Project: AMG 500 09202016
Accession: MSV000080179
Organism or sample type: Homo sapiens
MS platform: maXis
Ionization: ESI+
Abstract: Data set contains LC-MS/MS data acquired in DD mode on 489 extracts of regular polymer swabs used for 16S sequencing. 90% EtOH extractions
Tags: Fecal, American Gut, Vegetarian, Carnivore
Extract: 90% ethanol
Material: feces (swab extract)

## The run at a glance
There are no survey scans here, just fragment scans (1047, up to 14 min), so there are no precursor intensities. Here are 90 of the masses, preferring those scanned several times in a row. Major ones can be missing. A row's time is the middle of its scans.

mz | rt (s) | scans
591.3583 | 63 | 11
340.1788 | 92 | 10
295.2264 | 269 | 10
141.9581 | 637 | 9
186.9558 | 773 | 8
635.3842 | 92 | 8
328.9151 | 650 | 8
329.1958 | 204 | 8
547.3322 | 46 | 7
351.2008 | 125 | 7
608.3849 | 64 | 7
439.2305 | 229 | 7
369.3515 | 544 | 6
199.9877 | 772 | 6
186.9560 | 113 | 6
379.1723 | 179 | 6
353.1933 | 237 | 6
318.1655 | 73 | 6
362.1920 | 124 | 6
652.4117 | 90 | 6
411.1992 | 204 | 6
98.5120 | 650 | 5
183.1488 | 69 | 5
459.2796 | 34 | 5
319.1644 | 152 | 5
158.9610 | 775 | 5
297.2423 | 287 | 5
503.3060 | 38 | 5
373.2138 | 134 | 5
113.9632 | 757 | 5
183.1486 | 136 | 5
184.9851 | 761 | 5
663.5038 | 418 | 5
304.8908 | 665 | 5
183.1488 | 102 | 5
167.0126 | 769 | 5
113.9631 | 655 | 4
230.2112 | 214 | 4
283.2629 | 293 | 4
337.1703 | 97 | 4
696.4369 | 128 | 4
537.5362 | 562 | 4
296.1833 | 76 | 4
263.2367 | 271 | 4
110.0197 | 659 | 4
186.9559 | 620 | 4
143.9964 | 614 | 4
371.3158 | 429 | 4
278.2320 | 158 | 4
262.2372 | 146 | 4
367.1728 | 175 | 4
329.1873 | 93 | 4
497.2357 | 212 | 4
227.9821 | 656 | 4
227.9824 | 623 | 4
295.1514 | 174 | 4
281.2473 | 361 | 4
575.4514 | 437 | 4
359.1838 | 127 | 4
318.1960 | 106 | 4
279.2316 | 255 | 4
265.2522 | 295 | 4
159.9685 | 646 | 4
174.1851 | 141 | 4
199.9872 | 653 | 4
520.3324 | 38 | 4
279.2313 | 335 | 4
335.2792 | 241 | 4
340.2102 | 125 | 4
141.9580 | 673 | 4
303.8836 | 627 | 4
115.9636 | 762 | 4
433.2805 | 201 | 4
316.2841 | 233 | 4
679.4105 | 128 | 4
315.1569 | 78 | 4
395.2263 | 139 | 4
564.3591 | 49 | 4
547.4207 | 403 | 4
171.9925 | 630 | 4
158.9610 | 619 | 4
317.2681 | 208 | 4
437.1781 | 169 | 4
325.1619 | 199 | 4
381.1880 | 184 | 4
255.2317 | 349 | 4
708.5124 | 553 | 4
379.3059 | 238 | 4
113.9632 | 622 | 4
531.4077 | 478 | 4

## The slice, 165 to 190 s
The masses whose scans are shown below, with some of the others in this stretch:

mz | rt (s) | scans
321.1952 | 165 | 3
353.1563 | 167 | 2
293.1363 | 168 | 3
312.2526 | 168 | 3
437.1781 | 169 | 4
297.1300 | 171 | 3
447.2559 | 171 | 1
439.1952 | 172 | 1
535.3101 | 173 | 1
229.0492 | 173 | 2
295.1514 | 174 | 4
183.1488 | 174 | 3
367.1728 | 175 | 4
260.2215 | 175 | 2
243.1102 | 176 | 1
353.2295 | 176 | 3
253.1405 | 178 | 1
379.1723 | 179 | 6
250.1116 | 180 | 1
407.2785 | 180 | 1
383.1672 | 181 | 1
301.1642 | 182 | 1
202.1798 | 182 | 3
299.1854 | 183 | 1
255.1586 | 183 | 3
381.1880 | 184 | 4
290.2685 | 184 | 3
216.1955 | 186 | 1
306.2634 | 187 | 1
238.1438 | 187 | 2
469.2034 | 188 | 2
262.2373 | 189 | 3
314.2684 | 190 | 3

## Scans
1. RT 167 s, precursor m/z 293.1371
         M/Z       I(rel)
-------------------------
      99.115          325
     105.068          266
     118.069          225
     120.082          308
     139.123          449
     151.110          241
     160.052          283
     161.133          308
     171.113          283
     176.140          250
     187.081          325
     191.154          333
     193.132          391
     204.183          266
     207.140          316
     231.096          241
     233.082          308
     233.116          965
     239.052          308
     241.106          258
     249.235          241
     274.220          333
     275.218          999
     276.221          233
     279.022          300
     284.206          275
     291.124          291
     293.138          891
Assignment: Neutral losses: C2H4O2 to 233.116. Low-mass fragments fit 139.123 C8H15N2+.

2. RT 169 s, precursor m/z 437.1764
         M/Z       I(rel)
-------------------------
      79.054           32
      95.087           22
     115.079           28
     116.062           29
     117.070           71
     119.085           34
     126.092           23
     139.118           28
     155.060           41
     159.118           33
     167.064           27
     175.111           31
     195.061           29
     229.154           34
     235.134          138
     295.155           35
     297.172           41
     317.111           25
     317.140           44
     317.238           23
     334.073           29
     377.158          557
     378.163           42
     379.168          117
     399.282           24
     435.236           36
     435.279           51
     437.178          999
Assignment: Tentative composition C20H30NaO9+. A better scan would help confirm this.
Peak formulas, by exact mass:
  437.178 C20H30NaO9+ (precursor)
  377.158 C20H25O7+
  195.061 C8H12NaO4+
  175.111 C12H15O+
  119.085 C9H11+
  117.070 C9H9+
  79.054 C6H7+

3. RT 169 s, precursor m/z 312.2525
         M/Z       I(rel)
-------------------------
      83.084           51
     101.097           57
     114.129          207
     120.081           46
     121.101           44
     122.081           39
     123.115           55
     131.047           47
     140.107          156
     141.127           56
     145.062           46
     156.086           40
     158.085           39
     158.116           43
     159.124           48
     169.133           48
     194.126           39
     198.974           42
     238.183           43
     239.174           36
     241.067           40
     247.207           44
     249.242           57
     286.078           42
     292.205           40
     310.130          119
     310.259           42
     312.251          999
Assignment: Low-mass fragments fit 140.107 C8H14NO+, 122.081 C4H12NO3+, 121.101 C9H13+.

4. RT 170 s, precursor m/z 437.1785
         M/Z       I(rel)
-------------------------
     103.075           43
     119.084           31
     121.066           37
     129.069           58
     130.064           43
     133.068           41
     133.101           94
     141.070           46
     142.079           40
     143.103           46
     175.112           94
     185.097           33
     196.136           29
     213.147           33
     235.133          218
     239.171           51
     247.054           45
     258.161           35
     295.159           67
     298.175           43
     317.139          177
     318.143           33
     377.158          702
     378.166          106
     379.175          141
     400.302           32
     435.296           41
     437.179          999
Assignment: Ion C20H30NaO9+, likely [M+Na]+ of C20H30O9; structure open. Likely class: Carboxylic acids and derivatives.
Candidates for C20H30O9 [M+Na]+, with the chance of each:
  C=C(CCOC(C)=O)CC1CC(OC(C)=O)C(OC(C)=O)C(CCOC(C)=O)O1, p=11%
  CC(=O)OC(C)CC(CC(CC1CC2CC(CC(=O)O2)O1)OC(C)=O)OC(C)=O (in silico), p=9%
  CC(=O)OC(C)CC(CC(CC1CC(OC(C)=O)C=CO1)OC(C)=O)OC(C)=O (in silico), p=5%
  C=CC(CC(COC(C)=O)OC(C)=O)OC(C=C)CC(COC(C)=O)OC(C)=O, p=4%
  not listed, p=71%
Peak formulas, by exact mass:
  437.179 C20H30NaO9+ (precursor)
  379.175 C20H27O7+
  378.166 C20H26O7+•
  377.158 C20H25O7+
  213.147 C12H21O3+
  175.112 C12H15O+
  141.070 C11H9+
  133.101 C10H13+
  129.069 C10H9+
  103.075 C5H11O2+

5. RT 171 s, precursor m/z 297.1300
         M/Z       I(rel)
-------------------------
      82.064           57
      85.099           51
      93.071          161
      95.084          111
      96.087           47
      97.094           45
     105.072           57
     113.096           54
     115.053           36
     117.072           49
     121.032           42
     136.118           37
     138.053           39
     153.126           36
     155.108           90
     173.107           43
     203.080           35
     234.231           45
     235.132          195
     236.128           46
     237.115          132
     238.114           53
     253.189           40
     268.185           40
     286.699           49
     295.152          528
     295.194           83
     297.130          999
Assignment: Ion formula C13H22NaO6+; adduct and structure open. A better scan would help confirm this.

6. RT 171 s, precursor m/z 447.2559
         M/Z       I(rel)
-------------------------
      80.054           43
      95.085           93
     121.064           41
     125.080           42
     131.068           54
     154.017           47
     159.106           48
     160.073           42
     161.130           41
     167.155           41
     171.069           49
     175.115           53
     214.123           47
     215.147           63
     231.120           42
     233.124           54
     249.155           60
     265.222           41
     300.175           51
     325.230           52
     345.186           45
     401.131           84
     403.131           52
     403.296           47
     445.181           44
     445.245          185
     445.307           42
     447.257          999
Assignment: Low-mass fragments fit 95.085 C7H11+.

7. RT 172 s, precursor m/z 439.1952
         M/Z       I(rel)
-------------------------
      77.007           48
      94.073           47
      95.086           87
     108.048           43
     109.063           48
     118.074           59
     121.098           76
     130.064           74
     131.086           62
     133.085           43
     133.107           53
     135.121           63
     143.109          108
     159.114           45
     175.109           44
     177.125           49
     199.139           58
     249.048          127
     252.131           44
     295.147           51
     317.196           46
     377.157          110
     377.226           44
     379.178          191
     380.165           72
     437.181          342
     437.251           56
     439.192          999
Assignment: Tentative composition C20H32NaO9+. A better scan would help confirm this.

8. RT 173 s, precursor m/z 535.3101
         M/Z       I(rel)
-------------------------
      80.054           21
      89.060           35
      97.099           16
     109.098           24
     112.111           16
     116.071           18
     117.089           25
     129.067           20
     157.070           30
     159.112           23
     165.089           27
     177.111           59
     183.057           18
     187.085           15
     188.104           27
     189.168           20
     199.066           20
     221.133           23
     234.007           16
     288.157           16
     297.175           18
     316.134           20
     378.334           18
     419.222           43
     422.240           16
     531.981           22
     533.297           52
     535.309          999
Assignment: Low-mass fragments fit 159.112 C7H15N2O2+, 112.111 C7H14N+.

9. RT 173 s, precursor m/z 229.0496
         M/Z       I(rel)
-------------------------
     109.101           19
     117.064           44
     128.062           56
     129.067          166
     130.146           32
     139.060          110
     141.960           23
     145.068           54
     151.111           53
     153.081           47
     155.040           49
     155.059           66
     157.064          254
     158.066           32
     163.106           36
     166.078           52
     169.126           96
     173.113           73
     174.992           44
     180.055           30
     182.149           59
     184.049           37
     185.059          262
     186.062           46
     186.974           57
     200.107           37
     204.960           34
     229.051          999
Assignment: Neutral losses: CO2 to 185.059.

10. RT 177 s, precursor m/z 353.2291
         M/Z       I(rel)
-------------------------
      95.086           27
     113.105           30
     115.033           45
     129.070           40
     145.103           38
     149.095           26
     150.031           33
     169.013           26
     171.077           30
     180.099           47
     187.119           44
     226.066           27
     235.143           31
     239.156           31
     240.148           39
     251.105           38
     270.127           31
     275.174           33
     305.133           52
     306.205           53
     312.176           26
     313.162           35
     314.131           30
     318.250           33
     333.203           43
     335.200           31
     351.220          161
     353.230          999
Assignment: Low-mass fragments fit 149.095 C10H13O+, 129.070 C10H9+, 95.086 C7H11+.

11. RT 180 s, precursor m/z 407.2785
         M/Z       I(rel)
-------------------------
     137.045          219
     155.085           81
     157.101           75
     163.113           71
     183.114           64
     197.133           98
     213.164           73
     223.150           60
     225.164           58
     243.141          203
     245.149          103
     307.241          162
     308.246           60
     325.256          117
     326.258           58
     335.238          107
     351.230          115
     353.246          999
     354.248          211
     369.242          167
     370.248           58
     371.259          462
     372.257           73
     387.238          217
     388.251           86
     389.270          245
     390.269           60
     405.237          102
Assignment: Ion formula C24H39O5+; adduct and structure open. A better scan would help confirm this.

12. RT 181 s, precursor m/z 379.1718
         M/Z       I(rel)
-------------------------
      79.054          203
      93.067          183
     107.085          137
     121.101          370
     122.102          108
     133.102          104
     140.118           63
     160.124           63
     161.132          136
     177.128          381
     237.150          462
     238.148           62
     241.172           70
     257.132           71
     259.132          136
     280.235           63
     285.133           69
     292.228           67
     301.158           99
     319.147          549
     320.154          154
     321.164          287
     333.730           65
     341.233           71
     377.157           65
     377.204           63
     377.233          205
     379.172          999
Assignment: Tentative composition C18H28NaO7+. A better scan would help confirm this.

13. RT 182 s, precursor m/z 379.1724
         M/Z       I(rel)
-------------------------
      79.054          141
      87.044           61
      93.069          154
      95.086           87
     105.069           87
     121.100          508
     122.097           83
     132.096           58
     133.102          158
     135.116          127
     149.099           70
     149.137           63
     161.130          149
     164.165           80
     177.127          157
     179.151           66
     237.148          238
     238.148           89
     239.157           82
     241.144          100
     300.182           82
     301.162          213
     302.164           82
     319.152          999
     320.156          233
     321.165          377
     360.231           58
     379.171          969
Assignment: Ion C18H28NaO7+, likely [M+Na]+ of C18H28O7; structure open.
Peak formulas, by exact mass:
  379.171 C18H28NaO7+ (precursor)
  319.152 C18H23O5+
  237.148 C14H21O3+ (loss of C4H7NaO4)
  177.127 C12H17O+
  135.116 C10H15+
  121.100 C9H13+
  105.069 C8H9+
  95.086 C7H11+
  93.069 C7H9+
  87.044 C4H7O2+
  79.054 C6H7+

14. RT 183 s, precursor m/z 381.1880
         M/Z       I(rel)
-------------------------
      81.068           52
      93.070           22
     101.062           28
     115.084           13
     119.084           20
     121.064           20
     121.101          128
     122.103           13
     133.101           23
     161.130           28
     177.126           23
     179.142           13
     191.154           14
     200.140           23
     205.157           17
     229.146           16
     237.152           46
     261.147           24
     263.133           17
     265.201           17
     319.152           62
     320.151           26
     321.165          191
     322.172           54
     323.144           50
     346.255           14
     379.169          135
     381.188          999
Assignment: Ion C18H30NaO7+, likely [M+Na]+ of C18H30O7; structure open.
Candidates for C18H30O7 [M+Na]+, with the chance of each:
  2-[6-(2,4-diacetyloxybutyl)-3-methyloxan-2-yl]ethyl acetate, CC(=O)OCCC(CC1CCC(C)C(CCOC(C)=O)O1)OC(C)=O, p=15%
  not listed, p=85%
Peak formulas, by exact mass:
  381.188 C18H30NaO7+ (precursor)
  323.144 C15H24NaO6+ (loss of C3H6O)
  321.165 C16H26NaO5+ (loss of C2H4O2)
  261.147 C16H21O3+
  179.142 C12H19O+
  177.126 C12H17O+
  133.101 C10H13+
  121.101 C9H13+
  121.064 C8H9O+
  93.070 C7H9+

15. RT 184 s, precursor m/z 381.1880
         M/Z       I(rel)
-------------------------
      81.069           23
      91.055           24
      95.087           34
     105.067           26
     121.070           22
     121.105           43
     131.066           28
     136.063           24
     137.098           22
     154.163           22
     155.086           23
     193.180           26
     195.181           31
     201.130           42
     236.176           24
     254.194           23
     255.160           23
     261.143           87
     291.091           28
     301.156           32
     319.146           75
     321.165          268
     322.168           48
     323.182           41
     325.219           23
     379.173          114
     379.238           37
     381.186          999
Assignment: Tentative composition C18H30NaO7+.

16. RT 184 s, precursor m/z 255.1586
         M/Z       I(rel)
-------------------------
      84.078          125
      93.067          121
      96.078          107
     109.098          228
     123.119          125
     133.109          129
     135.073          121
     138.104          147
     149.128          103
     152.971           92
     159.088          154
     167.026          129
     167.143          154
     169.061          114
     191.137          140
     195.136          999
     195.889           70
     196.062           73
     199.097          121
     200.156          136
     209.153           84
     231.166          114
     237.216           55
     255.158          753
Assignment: Tentative composition C14H23O4+. A better scan would help confirm this. Much of the strong signal is not assigned to this ion.

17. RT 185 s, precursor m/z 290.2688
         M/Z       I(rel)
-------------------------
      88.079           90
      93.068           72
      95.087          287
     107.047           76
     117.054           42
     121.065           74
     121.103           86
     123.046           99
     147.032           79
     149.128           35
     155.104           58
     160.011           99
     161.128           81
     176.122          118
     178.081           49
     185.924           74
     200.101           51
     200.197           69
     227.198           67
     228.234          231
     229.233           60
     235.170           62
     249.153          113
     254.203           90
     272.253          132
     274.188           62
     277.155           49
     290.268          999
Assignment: Ion formula C16H36NO3+; adduct and structure open. A better scan would help confirm this.

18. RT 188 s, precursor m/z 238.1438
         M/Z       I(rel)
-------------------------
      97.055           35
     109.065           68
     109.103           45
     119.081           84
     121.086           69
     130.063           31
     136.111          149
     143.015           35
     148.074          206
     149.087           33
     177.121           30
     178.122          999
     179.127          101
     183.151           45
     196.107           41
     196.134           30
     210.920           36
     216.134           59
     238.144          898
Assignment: Ion C13H20NO3+, likely [M+H]+ of C13H19NO3; structure open. A better scan would help confirm this.
Peak formulas, by exact mass:
  238.144 C13H20NO3+ (precursor)
  178.122 C11H16NO+ (loss of C2H4O2)
  136.111 C9H14N+ (loss of C4H6O3)
  121.086 C5H13O3+ (loss of C8H7N)
  109.065 C7H9O+ (loss of C6H11NO2)

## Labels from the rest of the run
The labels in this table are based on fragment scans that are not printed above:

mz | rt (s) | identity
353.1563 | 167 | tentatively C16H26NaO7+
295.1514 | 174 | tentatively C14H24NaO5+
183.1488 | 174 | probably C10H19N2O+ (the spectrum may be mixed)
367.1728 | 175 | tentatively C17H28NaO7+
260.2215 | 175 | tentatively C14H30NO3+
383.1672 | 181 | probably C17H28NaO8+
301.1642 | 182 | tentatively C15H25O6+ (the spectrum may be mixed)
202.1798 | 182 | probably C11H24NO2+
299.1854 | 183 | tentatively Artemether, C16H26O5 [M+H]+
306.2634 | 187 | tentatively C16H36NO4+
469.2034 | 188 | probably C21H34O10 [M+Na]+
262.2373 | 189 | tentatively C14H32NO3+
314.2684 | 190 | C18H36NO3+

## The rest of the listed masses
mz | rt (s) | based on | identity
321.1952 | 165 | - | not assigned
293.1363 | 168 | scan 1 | not assigned
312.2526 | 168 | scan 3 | not assigned
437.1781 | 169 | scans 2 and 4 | probably C20H30O9 [M+Na]+
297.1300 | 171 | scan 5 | probably C13H22NaO6+
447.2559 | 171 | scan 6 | not assigned
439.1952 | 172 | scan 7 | tentatively C20H32NaO9+
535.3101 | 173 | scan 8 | not assigned
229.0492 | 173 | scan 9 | not assigned
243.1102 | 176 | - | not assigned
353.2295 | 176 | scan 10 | not assigned
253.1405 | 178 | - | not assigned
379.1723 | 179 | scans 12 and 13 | probably C18H28O7 [M+Na]+
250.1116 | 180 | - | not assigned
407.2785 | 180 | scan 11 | probably C24H39O5+
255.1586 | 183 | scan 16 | tentatively C14H23O4+ (the spectrum may be mixed)
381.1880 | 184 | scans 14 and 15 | probably C18H30O7 [M+Na]+
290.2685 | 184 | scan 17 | probably C16H36NO3+
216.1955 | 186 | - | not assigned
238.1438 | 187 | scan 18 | probably C13H19NO3 [M+H]+